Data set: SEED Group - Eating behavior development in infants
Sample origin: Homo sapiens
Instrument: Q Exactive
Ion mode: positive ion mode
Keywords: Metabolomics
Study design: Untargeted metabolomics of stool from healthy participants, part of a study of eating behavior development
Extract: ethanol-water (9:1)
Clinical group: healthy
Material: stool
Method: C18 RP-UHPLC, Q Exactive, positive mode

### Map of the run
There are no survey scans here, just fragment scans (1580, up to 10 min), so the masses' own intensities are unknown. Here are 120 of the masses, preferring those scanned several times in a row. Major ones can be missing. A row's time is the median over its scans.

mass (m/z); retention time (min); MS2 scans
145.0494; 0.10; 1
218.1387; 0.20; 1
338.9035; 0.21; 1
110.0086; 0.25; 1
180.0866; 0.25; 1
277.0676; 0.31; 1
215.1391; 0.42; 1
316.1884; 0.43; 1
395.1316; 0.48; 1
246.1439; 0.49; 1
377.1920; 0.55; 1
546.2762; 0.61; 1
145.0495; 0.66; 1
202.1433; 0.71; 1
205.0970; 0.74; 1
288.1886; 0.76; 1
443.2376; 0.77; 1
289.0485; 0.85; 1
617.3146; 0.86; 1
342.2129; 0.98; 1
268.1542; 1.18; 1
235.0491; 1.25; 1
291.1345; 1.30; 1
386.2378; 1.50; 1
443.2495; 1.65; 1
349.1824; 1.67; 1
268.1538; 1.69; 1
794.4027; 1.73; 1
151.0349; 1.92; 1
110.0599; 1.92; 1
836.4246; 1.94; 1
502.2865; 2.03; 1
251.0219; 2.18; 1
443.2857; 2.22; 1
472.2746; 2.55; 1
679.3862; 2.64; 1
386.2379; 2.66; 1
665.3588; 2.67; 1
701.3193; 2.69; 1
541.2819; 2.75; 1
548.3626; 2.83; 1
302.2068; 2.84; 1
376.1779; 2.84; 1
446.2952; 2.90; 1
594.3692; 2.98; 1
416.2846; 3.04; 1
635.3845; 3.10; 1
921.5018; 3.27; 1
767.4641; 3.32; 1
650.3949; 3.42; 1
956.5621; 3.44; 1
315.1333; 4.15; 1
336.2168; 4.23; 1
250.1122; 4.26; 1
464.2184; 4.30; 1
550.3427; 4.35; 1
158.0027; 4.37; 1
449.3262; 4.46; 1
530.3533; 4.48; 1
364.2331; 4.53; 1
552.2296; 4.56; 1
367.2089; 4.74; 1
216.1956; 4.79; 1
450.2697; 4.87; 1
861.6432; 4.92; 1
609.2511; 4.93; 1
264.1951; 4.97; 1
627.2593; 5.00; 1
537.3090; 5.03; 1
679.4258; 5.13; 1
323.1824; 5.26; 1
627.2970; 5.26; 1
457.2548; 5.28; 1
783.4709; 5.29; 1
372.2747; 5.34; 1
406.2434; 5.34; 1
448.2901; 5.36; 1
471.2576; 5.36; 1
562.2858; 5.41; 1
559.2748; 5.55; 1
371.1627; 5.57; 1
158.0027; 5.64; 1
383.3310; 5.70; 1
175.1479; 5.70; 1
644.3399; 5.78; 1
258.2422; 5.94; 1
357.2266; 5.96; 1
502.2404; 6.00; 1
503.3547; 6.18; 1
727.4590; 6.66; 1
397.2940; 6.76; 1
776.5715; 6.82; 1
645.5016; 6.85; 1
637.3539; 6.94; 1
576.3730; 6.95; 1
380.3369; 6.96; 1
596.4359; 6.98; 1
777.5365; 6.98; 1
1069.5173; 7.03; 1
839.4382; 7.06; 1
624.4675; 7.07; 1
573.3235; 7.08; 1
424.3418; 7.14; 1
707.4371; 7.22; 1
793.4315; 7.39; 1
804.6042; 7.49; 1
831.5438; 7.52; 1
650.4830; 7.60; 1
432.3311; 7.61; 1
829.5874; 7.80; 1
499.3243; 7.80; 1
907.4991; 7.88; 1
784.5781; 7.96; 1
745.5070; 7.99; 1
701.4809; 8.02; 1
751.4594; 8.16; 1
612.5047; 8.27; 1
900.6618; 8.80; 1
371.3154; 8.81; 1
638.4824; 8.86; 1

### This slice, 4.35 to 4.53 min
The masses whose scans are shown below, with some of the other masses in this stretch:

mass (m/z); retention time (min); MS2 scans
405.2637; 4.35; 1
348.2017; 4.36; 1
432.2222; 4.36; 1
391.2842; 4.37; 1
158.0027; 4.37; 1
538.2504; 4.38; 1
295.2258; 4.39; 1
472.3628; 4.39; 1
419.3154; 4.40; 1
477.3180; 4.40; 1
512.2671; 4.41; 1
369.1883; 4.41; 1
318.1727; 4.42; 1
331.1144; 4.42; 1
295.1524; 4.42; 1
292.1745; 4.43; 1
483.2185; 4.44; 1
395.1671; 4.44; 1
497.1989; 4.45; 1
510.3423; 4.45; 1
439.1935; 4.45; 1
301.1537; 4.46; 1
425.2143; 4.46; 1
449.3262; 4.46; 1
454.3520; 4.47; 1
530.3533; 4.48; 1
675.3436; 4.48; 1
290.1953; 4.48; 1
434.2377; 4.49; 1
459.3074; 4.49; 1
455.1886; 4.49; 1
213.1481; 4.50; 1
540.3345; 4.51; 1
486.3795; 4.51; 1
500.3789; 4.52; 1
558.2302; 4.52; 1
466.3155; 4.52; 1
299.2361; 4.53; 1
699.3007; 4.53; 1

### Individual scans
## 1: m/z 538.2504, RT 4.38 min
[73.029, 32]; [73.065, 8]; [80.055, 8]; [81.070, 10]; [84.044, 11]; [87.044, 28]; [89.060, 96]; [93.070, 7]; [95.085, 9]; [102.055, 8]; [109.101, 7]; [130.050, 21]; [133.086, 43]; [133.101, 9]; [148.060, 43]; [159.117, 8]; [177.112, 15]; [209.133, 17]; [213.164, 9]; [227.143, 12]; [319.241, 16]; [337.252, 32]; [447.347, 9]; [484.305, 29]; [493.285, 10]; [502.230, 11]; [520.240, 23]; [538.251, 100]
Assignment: Neutral losses: H2O to 520.240, 2 H2O to 502.230. Fragments with one fitting formula: 159.117 C12H15+, 130.050 C5H8NO3+, 109.101 C8H13+, 102.055 C4H8NO2+, 95.085 C7H11+, 93.070 C7H9+, 89.060 C4H9O2+, 87.044 C4H7O2+, 84.044 C4H6NO+, 81.070 C6H9+, 73.065 C4H9O+, 73.029 C3H5O2+. Possible markers: 89.060 (polyethylene glycol unit).

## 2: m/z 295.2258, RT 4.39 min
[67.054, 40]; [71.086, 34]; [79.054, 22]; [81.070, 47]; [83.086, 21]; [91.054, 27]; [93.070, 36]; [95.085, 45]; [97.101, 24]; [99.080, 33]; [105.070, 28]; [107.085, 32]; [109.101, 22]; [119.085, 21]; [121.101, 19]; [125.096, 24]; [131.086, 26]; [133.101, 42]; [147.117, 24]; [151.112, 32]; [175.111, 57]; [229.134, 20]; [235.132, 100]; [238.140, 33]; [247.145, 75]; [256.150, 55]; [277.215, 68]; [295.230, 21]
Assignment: Neutral losses: H2O to 277.215. Fragments with one fitting formula: 151.112 C10H15O+, 147.117 C11H15+, 125.096 C8H13O+, 121.101 C9H13+, 119.085 C9H11+, 109.101 C8H13+, 107.085 C8H11+, 105.070 C8H9+, 99.080 C6H11O+, 97.101 C7H13+, 95.085 C7H11+, 93.070 C7H9+, 91.054 C7H7+, 83.086 C6H11+, 81.070 C6H9+, 79.054 C6H7+, 71.086 C5H11+, 67.054 C5H7+. Possible markers: 91.054 (benzyl or tropylium).

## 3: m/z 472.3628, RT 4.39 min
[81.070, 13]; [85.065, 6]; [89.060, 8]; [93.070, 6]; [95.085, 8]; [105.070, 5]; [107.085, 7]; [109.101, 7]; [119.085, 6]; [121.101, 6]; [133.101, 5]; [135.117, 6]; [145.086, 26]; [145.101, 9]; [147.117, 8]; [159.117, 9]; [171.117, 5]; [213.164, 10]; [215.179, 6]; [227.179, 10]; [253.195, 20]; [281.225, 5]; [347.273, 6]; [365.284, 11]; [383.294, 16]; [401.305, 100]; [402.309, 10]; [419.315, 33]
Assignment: Likely formula C26H46O6 ([M+NH4]+, ion C26H50NO6+). Estimated probability 0.88. Class: Steroids and steroid derivatives.
Peaks: m/z 419.315 C26H43O4+; m/z 401.305 C26H41O3+; m/z 383.294 C26H39O2+; m/z 253.195 C19H25+; m/z 227.179 C17H23+; m/z 215.179 C16H23+; m/z 213.164 C16H21+; m/z 171.117 C13H15+; m/z 159.117 C12H15+; m/z 147.117 C11H15+; m/z 145.101 C11H13+; m/z 145.086 C7H13O3+; m/z 135.117 C10H15+; m/z 121.101 C9H13+; m/z 119.085 C9H11+; m/z 109.101 C8H13+; m/z 107.085 C8H11+; m/z 105.070 C8H9+; m/z 95.085 C7H11+; m/z 93.070 C7H9+; m/z 85.065 C5H9O+; m/z 81.070 C6H9+
Candidates for C26H46O6 [M+NH4]+, with the chance of each: 27-Norcholestanehexol, CC(CCC(O)C(O)CO)C1CCC2C3C(O)CC4CC(O)CCC4(C)C3CC(O)C12C (44%); something else (56%)

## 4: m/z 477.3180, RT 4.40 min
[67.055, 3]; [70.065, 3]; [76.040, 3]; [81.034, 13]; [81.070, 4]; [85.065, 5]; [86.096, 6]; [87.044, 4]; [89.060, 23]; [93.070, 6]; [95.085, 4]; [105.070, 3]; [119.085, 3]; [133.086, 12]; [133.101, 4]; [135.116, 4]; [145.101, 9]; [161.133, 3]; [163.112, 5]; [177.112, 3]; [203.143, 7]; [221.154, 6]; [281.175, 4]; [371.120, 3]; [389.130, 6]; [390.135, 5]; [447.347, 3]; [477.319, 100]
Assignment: Comes out with scan 3, and together they fit one molecule, C26H46O6, as [M+NH4]+ there and [M+Na]+ here. Without that clue: Fragments with one fitting formula: 163.112 C11H15O+, 161.133 C12H17+, 145.101 C11H13+, 135.116 C10H15+, 119.085 C9H11+, 105.070 C8H9+, 95.085 C7H11+, 93.070 C7H9+, 89.060 C4H9O2+, 87.044 C4H7O2+, 86.096 C5H12N+, 85.065 C5H9O+, 81.070 C6H9+, 81.034 C5H5O+, 76.040 C2H6NO2+, 70.065 C4H8N+, 67.055 C5H7+. Possible markers: 89.060 (polyethylene glycol unit), 86.096 (leucine or isoleucine immonium).

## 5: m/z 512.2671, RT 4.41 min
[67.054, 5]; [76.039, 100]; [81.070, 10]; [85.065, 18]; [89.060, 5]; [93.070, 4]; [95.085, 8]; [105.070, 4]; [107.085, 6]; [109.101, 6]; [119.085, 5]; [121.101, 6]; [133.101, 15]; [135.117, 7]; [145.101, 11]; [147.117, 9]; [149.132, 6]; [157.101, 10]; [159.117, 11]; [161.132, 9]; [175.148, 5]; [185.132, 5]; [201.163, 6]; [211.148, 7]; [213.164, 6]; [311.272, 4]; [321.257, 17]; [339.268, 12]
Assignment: Likely formula C26H41NO7S ([M+H]+, ion C26H42NO7S+). Estimated probability 0.72. Class: Steroids and steroid derivatives.
Peaks: m/z 339.268 C24H35O+; m/z 321.257 C24H33+; m/z 311.272 C23H35+; m/z 213.164 C16H21+; m/z 211.148 C16H19+; m/z 201.163 C15H21+; m/z 185.132 C14H17+; m/z 175.148 C13H19+; m/z 161.132 C12H17+; m/z 159.117 C12H15+; m/z 157.101 C12H13+; m/z 149.132 C11H17+; m/z 147.117 C11H15+; m/z 145.101 C11H13+; m/z 135.117 C10H15+; m/z 121.101 C9H13+; m/z 119.085 C9H11+; m/z 109.101 C8H13+; m/z 107.085 C8H11+; m/z 105.070 C8H9+; m/z 95.085 C7H11+; m/z 93.070 C7H9+; m/z 85.065 C5H9O+; m/z 81.070 C6H9+; m/z 76.039 C2H6NO2+; m/z 67.054 C5H7+
Candidates, with the chance of each: CC(CCC(=O)NCC(=O)O)C1CCC2C3CC=C4CC(OS(=O)(=O)O)CCC4(C)C3CCC12C as [M+H]+ (27%); CC(CCC(=O)NCC(=O)O)C1CCC2C3C(O)CC4CC(OS(=O)(=O)O)CCC4(C)C3CCC12C as [M+H-H2O]+ (5%); something else (68%)

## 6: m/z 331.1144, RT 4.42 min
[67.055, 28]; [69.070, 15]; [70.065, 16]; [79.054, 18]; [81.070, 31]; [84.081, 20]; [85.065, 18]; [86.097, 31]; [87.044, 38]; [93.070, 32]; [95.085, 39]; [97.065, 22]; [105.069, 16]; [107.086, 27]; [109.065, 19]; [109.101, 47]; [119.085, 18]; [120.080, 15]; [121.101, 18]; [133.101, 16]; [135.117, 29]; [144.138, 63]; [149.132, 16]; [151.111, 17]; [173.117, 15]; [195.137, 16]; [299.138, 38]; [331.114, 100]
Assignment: Fragments with one fitting formula: 149.132 C11H17+, 144.138 C8H18NO+, 135.117 C10H15+, 121.101 C9H13+, 120.080 C8H10N+, 119.085 C9H11+, 109.101 C8H13+, 109.065 C7H9O+, 107.086 C8H11+, 105.069 C8H9+, 95.085 C7H11+, 93.070 C7H9+, 87.044 C4H7O2+, 86.097 C5H12N+, 85.065 C5H9O+, 84.081 C5H10N+, 81.070 C6H9+, 79.054 C6H7+, 70.065 C4H8N+, 69.070 C5H9+, 67.055 C5H7+. Possible markers: 120.080 (phenylalanine immonium), 86.097 (leucine or isoleucine immonium), 84.081 (lysine or pipecolate immonium). Tentative formulas, best first: C14H23N2O3S2+, score 0.14.

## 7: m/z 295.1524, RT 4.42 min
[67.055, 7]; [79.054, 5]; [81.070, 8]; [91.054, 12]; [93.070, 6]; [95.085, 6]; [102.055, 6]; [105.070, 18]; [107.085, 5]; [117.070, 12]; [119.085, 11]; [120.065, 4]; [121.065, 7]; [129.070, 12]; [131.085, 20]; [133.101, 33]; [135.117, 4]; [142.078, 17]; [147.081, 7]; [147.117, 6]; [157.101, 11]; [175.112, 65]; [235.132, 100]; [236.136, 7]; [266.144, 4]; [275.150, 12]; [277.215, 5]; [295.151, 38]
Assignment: Likely formula C16H22O5 ([M+H]+, ion C16H23O5+). Estimated probability 0.98.
Peaks: m/z 295.151 precursor; m/z 235.132 C14H19O3+; m/z 175.112 C12H15O+; m/z 157.101 C12H13+; m/z 147.117 C11H15+; m/z 147.081 C10H11O+; m/z 142.078 C11H10+•; m/z 135.117 C10H15+; m/z 131.085 C10H11+; m/z 129.070 C10H9+; m/z 121.065 C8H9O+; m/z 119.085 C9H11+; m/z 117.070 C9H9+; m/z 107.085 C8H11+; m/z 105.070 C8H9+; m/z 95.085 C7H11+; m/z 93.070 C7H9+; m/z 91.054 C7H7+; m/z 81.070 C6H9+; m/z 79.054 C6H7+; m/z 67.055 C5H7+

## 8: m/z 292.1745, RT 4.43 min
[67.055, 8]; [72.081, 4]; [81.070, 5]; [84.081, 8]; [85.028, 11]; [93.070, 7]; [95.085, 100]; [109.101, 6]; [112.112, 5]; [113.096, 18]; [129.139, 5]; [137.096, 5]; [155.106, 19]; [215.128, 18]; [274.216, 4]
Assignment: Likely formula C13H22O6 ([M+NH4]+, ion C13H26NO6+). Estimated probability 0.91. Class: Carboxylic acids and derivatives.
Peaks: m/z 215.128 C11H19O4+; m/z 155.106 C9H15O2+; m/z 137.096 C9H13O+; m/z 113.096 C7H13O+; m/z 109.101 C8H13+; m/z 95.085 C7H11+; m/z 93.070 C7H9+; m/z 85.028 C4H5O2+; m/z 81.070 C6H9+; m/z 67.055 C5H7+

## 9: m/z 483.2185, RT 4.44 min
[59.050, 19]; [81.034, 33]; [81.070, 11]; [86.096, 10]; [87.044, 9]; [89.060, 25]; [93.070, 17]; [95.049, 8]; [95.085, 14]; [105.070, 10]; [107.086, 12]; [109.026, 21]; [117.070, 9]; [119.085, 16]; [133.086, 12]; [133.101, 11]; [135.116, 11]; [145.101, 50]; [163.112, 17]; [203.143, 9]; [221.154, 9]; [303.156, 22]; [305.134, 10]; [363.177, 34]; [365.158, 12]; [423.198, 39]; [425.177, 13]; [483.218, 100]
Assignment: Neutral losses: C2H4O2 to 423.198, C6H12O6 to 303.156. Fragments with one fitting formula: 163.112 C11H15O+, 145.101 C11H13+, 135.116 C10H15+, 119.085 C9H11+, 117.070 C9H9+, 107.086 C8H11+, 105.070 C8H9+, 95.085 C7H11+, 95.049 C6H7O+, 93.070 C7H9+, 89.060 C4H9O2+, 87.044 C4H7O2+, 86.096 C5H12N+, 81.070 C6H9+, 81.034 C5H5O+, 59.050 C3H7O+. Possible markers: 89.060 (polyethylene glycol unit), 86.096 (leucine or isoleucine immonium). Tentative formulas, best first: C19H35N2O12+, score 0.41.

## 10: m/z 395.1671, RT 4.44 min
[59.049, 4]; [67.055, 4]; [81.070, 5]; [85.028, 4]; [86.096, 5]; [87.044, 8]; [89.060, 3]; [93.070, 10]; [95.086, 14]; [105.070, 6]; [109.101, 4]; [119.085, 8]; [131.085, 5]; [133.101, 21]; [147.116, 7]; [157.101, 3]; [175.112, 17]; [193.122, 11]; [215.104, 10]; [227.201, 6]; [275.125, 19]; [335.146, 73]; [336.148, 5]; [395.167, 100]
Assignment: Likely formula C18H28O8 ([M+Na]+, ion C18H28NaO8+). Estimated probability 0.99. Class: Carboxylic acids and derivatives.
Peaks: m/z 395.167 precursor; m/z 335.146 C16H24NaO6+; m/z 275.125 C14H20NaO4+; m/z 227.201 C14H27O2+; m/z 215.104 C12H16NaO2+; m/z 193.122 C12H17O2+; m/z 175.112 C12H15O+; m/z 157.101 C12H13+; m/z 147.116 C11H15+; m/z 131.085 C10H11+; m/z 119.085 C9H11+; m/z 109.101 C8H13+; m/z 105.070 C8H9+; m/z 95.086 C7H11+; m/z 93.070 C7H9+; m/z 89.060 C4H9O2+; m/z 87.044 C4H7O2+; m/z 85.028 C4H5O2+; m/z 81.070 C6H9+; m/z 67.055 C5H7+; m/z 59.049 C3H7O+
Candidates for C18H28O8 [M+Na]+, with the chance of each: CC(=O)OC(C)CC(CC(CC1CCCC(=O)O1)OC(C)=O)OC(C)=O (in silico) (6%); CC(=O)OC(C)C(OC(C)=O)C(OC(C)=O)C1(C)OC(=O)CCC1(C)C (4%); something else (90%)

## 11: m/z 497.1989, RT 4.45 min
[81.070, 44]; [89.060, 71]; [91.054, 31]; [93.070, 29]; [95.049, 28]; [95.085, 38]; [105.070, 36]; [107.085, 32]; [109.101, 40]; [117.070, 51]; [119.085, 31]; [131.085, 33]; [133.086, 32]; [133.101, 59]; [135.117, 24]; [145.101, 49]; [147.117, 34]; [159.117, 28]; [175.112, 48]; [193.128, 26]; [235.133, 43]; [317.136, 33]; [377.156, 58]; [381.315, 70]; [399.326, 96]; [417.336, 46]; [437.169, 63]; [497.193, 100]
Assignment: Neutral losses: C6H12O6 to 317.136. Fragments with one fitting formula: 159.117 C12H15+, 147.117 C11H15+, 145.101 C11H13+, 135.117 C10H15+, 131.085 C10H11+, 119.085 C9H11+, 117.070 C9H9+, 109.101 C8H13+, 107.085 C8H11+, 105.070 C8H9+, 95.085 C7H11+, 95.049 C6H7O+, 93.070 C7H9+, 91.054 C7H7+, 89.060 C4H9O2+, 81.070 C6H9+. Possible markers: 91.054 (benzyl or tropylium), 89.060 (polyethylene glycol unit).

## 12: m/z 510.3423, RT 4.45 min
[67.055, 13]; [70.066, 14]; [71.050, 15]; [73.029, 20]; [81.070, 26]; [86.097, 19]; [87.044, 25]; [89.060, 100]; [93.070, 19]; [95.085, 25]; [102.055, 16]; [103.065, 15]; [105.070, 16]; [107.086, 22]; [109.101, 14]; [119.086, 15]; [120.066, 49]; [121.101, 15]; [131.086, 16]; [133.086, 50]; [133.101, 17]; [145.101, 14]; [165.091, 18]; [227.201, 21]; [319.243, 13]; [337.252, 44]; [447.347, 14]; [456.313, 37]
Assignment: Tentative formulas, best first: C28H48NO7+, score 0.69. Assuming C28H48NO7+: fragments: 227.201 C14H27O2+, 165.091 C10H13O2+, 145.101 C11H13+, 131.086 C10H11+, 121.101 C9H13+, 120.066 C4H10NO3+, 119.086 C9H11+, 109.101 C8H13+, 107.086 C8H11+, 105.070 C8H9+, 102.055 C4H8NO2+, 95.085 C7H11+, 93.070 C7H9+, 87.044 C4H7O2+, 86.097 C5H12N+, 81.070 C6H9+, 73.029 C3H5O2+, 71.050 C4H7O+, 70.066 C4H8N+, 67.055 C5H7+. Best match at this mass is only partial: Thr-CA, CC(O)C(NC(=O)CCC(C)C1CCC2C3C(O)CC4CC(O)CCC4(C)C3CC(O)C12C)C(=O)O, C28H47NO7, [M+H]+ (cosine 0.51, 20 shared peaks). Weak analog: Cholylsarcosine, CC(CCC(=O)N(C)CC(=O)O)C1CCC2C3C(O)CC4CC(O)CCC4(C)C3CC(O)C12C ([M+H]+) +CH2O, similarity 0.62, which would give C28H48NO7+.

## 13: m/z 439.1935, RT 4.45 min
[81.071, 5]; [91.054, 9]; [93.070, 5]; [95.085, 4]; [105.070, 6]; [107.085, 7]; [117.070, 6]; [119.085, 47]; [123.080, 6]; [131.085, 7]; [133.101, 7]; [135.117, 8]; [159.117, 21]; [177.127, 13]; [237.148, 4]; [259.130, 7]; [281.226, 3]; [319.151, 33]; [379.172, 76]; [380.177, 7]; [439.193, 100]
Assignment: Likely formula C20H32O9 ([M+Na]+, ion C20H32NaO9+). Estimated probability 0.99. Class: Carboxylic acids and derivatives.
Peaks: m/z 439.193 precursor; m/z 379.172 C18H28NaO7+; m/z 319.151 C16H24NaO5+; m/z 259.130 C14H20NaO3+; m/z 237.148 C14H21O3+; m/z 177.127 C12H17O+; m/z 159.117 C12H15+; m/z 135.117 C10H15+; m/z 131.085 C10H11+; m/z 123.080 C8H11O+; m/z 119.085 C9H11+; m/z 117.070 C9H9+; m/z 107.085 C8H11+; m/z 105.070 C8H9+; m/z 95.085 C7H11+; m/z 93.070 C7H9+; m/z 91.054 C7H7+

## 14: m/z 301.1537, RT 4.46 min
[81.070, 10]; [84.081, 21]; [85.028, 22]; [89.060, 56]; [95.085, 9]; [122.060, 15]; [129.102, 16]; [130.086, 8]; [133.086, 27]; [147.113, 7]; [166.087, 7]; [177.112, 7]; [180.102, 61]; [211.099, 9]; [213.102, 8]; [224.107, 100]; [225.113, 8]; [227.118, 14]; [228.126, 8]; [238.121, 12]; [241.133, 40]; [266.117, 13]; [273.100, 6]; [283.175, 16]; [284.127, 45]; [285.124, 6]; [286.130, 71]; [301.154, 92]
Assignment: Likely formula C17H20N2O3 ([M+H]+, ion C17H21N2O3+). Estimated probability 0.95.
Peaks: m/z 301.154 precursor; m/z 286.130 C16H18N2O3+•; m/z 285.124 C16H17N2O3+; m/z 284.127 C17H18NO3+; m/z 266.117 C17H16NO2+; m/z 241.133 C15H17N2O+; m/z 227.118 C14H15N2O+; m/z 224.107 C15H14NO+; m/z 213.102 C13H13N2O+; m/z 180.102 C10H14NO2+; m/z 166.087 C9H12NO2+; m/z 147.113 C6H15N2O2+; m/z 130.086 C6H12NO2+; m/z 129.102 C6H13N2O+; m/z 122.060 C7H8NO+; m/z 95.085 C7H11+; m/z 85.028 C4H5O2+; m/z 84.081 C5H10N+; m/z 81.070 C6H9+

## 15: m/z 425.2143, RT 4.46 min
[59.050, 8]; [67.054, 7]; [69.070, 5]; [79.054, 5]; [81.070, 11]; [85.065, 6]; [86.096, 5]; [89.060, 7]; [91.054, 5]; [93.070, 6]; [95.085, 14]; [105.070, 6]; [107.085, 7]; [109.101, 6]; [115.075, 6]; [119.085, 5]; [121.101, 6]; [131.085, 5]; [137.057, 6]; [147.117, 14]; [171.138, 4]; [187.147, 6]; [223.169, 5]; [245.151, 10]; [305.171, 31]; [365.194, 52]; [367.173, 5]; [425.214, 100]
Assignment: Likely formula C20H34O8 ([M+Na]+, ion C20H34NaO8+). Estimated probability 0.96.
Peaks: m/z 425.214 precursor; m/z 367.173 C17H28NaO7+; m/z 365.194 C18H30NaO6+; m/z 305.171 C16H26NaO4+; m/z 245.151 C14H22NaO2+; m/z 223.169 C14H23O2+; m/z 187.147 C14H19+; m/z 171.138 C10H19O2+; m/z 147.117 C11H15+; m/z 137.057 C6H10NaO2+; m/z 131.085 C10H11+; m/z 121.101 C9H13+; m/z 119.085 C9H11+; m/z 115.075 C6H11O2+; m/z 109.101 C8H13+; m/z 107.085 C8H11+; m/z 105.070 C8H9+; m/z 95.085 C7H11+; m/z 93.070 C7H9+; m/z 91.054 C7H7+; m/z 89.060 C4H9O2+; m/z 85.065 C5H9O+; m/z 81.070 C6H9+; m/z 79.054 C6H7+; m/z 69.070 C5H9+; m/z 67.054 C5H7+; m/z 59.050 C3H7O+

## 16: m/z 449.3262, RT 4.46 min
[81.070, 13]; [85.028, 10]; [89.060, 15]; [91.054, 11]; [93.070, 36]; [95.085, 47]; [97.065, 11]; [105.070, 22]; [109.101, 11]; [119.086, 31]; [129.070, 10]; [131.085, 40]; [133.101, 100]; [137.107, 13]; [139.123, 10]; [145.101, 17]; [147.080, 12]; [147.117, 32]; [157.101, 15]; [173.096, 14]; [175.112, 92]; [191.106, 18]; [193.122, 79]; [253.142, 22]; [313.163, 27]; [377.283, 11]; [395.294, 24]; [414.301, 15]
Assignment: The ion is C27H45O5+. Estimated probability 0.99. Class: Steroids and steroid derivatives.
Peaks: m/z 395.294 C27H39O2+; m/z 377.283 C27H37O+; m/z 193.122 C12H17O2+; m/z 191.106 C12H15O2+; m/z 175.112 C12H15O+; m/z 173.096 C12H13O+; m/z 157.101 C12H13+; m/z 147.117 C11H15+; m/z 147.080 C10H11O+; m/z 145.101 C11H13+; m/z 131.085 C10H11+; m/z 129.070 C10H9+; m/z 119.086 C9H11+; m/z 109.101 C8H13+; m/z 105.070 C8H9+; m/z 97.065 C6H9O+; m/z 95.085 C7H11+; m/z 93.070 C7H9+; m/z 91.054 C7H7+; m/z 85.028 C4H5O2+; m/z 81.070 C6H9+

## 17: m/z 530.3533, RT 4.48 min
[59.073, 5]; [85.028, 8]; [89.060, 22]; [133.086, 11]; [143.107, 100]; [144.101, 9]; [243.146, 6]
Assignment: [M+NH4]+ of C24H48O11; best candidate, uncertain: CCCCCC(=O)OCCOCCOCCOCCOCCOCCOCCOCCOCCO. Estimated probability 0.63.
Peaks: m/z 143.107 C8H15O2+; m/z 89.060 C4H9O2+; m/z 85.028 C4H5O2+
Candidates for C24H48O11 [M+NH4]+, with the chance of each: CCCCCC(=O)OCCOCCOCCOCCOCCOCCOCCOCCOCCO (63%); something else (37%)

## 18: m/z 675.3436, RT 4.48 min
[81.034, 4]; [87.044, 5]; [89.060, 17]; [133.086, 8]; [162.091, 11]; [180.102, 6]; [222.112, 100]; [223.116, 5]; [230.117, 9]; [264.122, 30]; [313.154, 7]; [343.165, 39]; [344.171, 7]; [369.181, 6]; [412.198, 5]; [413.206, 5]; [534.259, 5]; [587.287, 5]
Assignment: Fragments with one fitting formula: 89.060 C4H9O2+. Possible markers: 89.060 (polyethylene glycol unit).

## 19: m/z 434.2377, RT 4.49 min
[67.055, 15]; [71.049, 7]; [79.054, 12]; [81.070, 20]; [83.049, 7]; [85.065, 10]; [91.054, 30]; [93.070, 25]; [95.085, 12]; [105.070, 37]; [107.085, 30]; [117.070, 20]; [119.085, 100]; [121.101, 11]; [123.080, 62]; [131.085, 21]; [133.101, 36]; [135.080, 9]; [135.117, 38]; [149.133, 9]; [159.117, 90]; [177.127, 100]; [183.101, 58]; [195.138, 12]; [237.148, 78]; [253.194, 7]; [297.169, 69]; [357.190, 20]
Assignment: Elutes with scan 13, and together they fit one molecule, C20H32O9, as [M+Na]+ there and [M+NH4]+ here. The ion is then C20H36NO9+.
Peaks: m/z 357.190 C18H29O7+; m/z 297.169 C16H25O5+; m/z 253.194 C19H25+; m/z 237.148 C14H21O3+; m/z 195.138 C12H19O2+; m/z 183.101 C10H15O3+; m/z 177.127 C12H17O+; m/z 159.117 C12H15+; m/z 149.133 C11H17+; m/z 135.117 C10H15+; m/z 135.080 C9H11O+; m/z 131.085 C10H11+; m/z 123.080 C8H11O+; m/z 121.101 C9H13+; m/z 119.085 C9H11+; m/z 117.070 C9H9+; m/z 107.085 C8H11+; m/z 105.070 C8H9+; m/z 95.085 C7H11+; m/z 93.070 C7H9+; m/z 91.054 C7H7+; m/z 85.065 C5H9O+; m/z 83.049 C5H7O+; m/z 81.070 C6H9+; m/z 79.054 C6H7+; m/z 71.049 C4H7O+; m/z 67.055 C5H7+

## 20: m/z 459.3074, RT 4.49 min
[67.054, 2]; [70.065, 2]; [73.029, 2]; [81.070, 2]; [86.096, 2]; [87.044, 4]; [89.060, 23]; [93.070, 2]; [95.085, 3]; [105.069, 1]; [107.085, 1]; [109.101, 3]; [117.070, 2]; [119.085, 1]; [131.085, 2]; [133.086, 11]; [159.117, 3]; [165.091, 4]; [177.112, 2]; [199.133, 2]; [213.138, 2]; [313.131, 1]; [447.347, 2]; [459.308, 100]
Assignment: Likely formula C26H44O5 ([M+Na]+, ion C26H44NaO5+). This ion alone may not settle the call. Estimated probability 0.75.
Peaks: m/z 459.308 precursor; m/z 199.133 C11H19O3+; m/z 165.091 C10H13O2+; m/z 159.117 C12H15+; m/z 131.085 C10H11+; m/z 119.085 C9H11+; m/z 117.070 C9H9+; m/z 109.101 C8H13+; m/z 107.085 C8H11+; m/z 105.069 C8H9+; m/z 95.085 C7H11+; m/z 93.070 C7H9+; m/z 87.044 C4H7O2+; m/z 81.070 C6H9+; m/z 73.029 C3H5O2+; m/z 67.054 C5H7+

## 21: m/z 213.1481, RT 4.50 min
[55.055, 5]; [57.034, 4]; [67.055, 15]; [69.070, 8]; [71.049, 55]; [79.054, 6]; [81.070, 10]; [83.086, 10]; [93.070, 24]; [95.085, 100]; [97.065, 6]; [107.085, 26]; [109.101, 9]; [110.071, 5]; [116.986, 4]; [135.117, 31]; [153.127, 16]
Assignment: The ion is C12H21O3+. Estimated probability 1.00.
Peaks: m/z 153.127 C10H17O+; m/z 135.117 C10H15+; m/z 109.101 C8H13+; m/z 107.085 C8H11+; m/z 97.065 C6H9O+; m/z 95.085 C7H11+; m/z 93.070 C7H9+; m/z 83.086 C6H11+; m/z 81.070 C6H9+; m/z 79.054 C6H7+; m/z 71.049 C4H7O+; m/z 69.070 C5H9+; m/z 67.055 C5H7+; m/z 57.034 C3H5O+; m/z 55.055 C4H7+

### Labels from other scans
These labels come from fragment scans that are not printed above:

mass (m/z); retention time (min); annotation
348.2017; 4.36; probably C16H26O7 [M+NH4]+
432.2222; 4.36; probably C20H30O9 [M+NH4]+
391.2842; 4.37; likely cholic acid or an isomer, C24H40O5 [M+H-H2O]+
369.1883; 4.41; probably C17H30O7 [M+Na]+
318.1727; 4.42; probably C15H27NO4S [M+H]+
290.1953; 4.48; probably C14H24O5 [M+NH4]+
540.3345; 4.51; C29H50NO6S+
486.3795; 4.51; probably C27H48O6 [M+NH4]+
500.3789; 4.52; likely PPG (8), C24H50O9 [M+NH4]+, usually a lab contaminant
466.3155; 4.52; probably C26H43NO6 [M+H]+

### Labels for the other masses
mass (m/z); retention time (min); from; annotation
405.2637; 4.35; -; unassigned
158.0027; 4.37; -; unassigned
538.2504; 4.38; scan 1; unassigned
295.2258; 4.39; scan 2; unassigned
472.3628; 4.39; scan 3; probably C26H46O6 [M+NH4]+
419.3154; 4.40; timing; probably [M+H-2H2O]+ of the molecule that gives 472.3628 (C26H46O6)
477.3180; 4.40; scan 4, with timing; probably [M+Na]+ of the molecule that gives 472.3628 (C26H46O6)
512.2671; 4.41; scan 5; probably C26H41NO7S [M+H]+
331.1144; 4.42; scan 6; unassigned
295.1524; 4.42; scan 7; probably C16H22O5 [M+H]+
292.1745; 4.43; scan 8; probably C13H22O6 [M+NH4]+
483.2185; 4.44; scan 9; unassigned
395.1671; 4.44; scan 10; probably C18H28O8 [M+Na]+
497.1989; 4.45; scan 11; unassigned
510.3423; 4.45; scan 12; unassigned
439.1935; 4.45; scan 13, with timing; probably [M+Na]+ of the molecule that gives 434.2377 (C20H32O9)
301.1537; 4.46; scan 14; probably C17H20N2O3 [M+H]+
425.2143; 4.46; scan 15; probably C20H34O8 [M+Na]+
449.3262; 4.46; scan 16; C27H45O5+
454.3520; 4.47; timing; probably [M+NH4]+ of the molecule that gives 459.3074 (C26H44O5)
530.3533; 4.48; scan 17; tentatively CCCCCC(=O)OCCOCCOCCOCCOCCOCCOCCOCCOCCO, C24H48O11 [M+NH4]+, usually a lab contaminant
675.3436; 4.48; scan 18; unassigned
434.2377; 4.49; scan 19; probably C20H32O9 [M+NH4]+
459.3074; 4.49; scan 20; probably C26H44O5 [M+Na]+
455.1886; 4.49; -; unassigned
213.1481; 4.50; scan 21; C12H21O3+
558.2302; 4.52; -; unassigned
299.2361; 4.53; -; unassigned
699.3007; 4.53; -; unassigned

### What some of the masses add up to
- At 4.39 min, 3 masses probably come from one molecule, C26H46O6: 472.3628 [M+NH4]+, 477.3180 [M+Na]+ and 419.3154 [M+H-2H2O]+.
- At 4.49 min, 2 masses probably come from one molecule, C20H32O9: 434.2377 [M+NH4]+ and 439.1935 [M+Na]+.
- At 4.49 min, 2 masses probably come from one molecule, C26H44O5: 459.3074 [M+Na]+ and 454.3520 [M+NH4]+.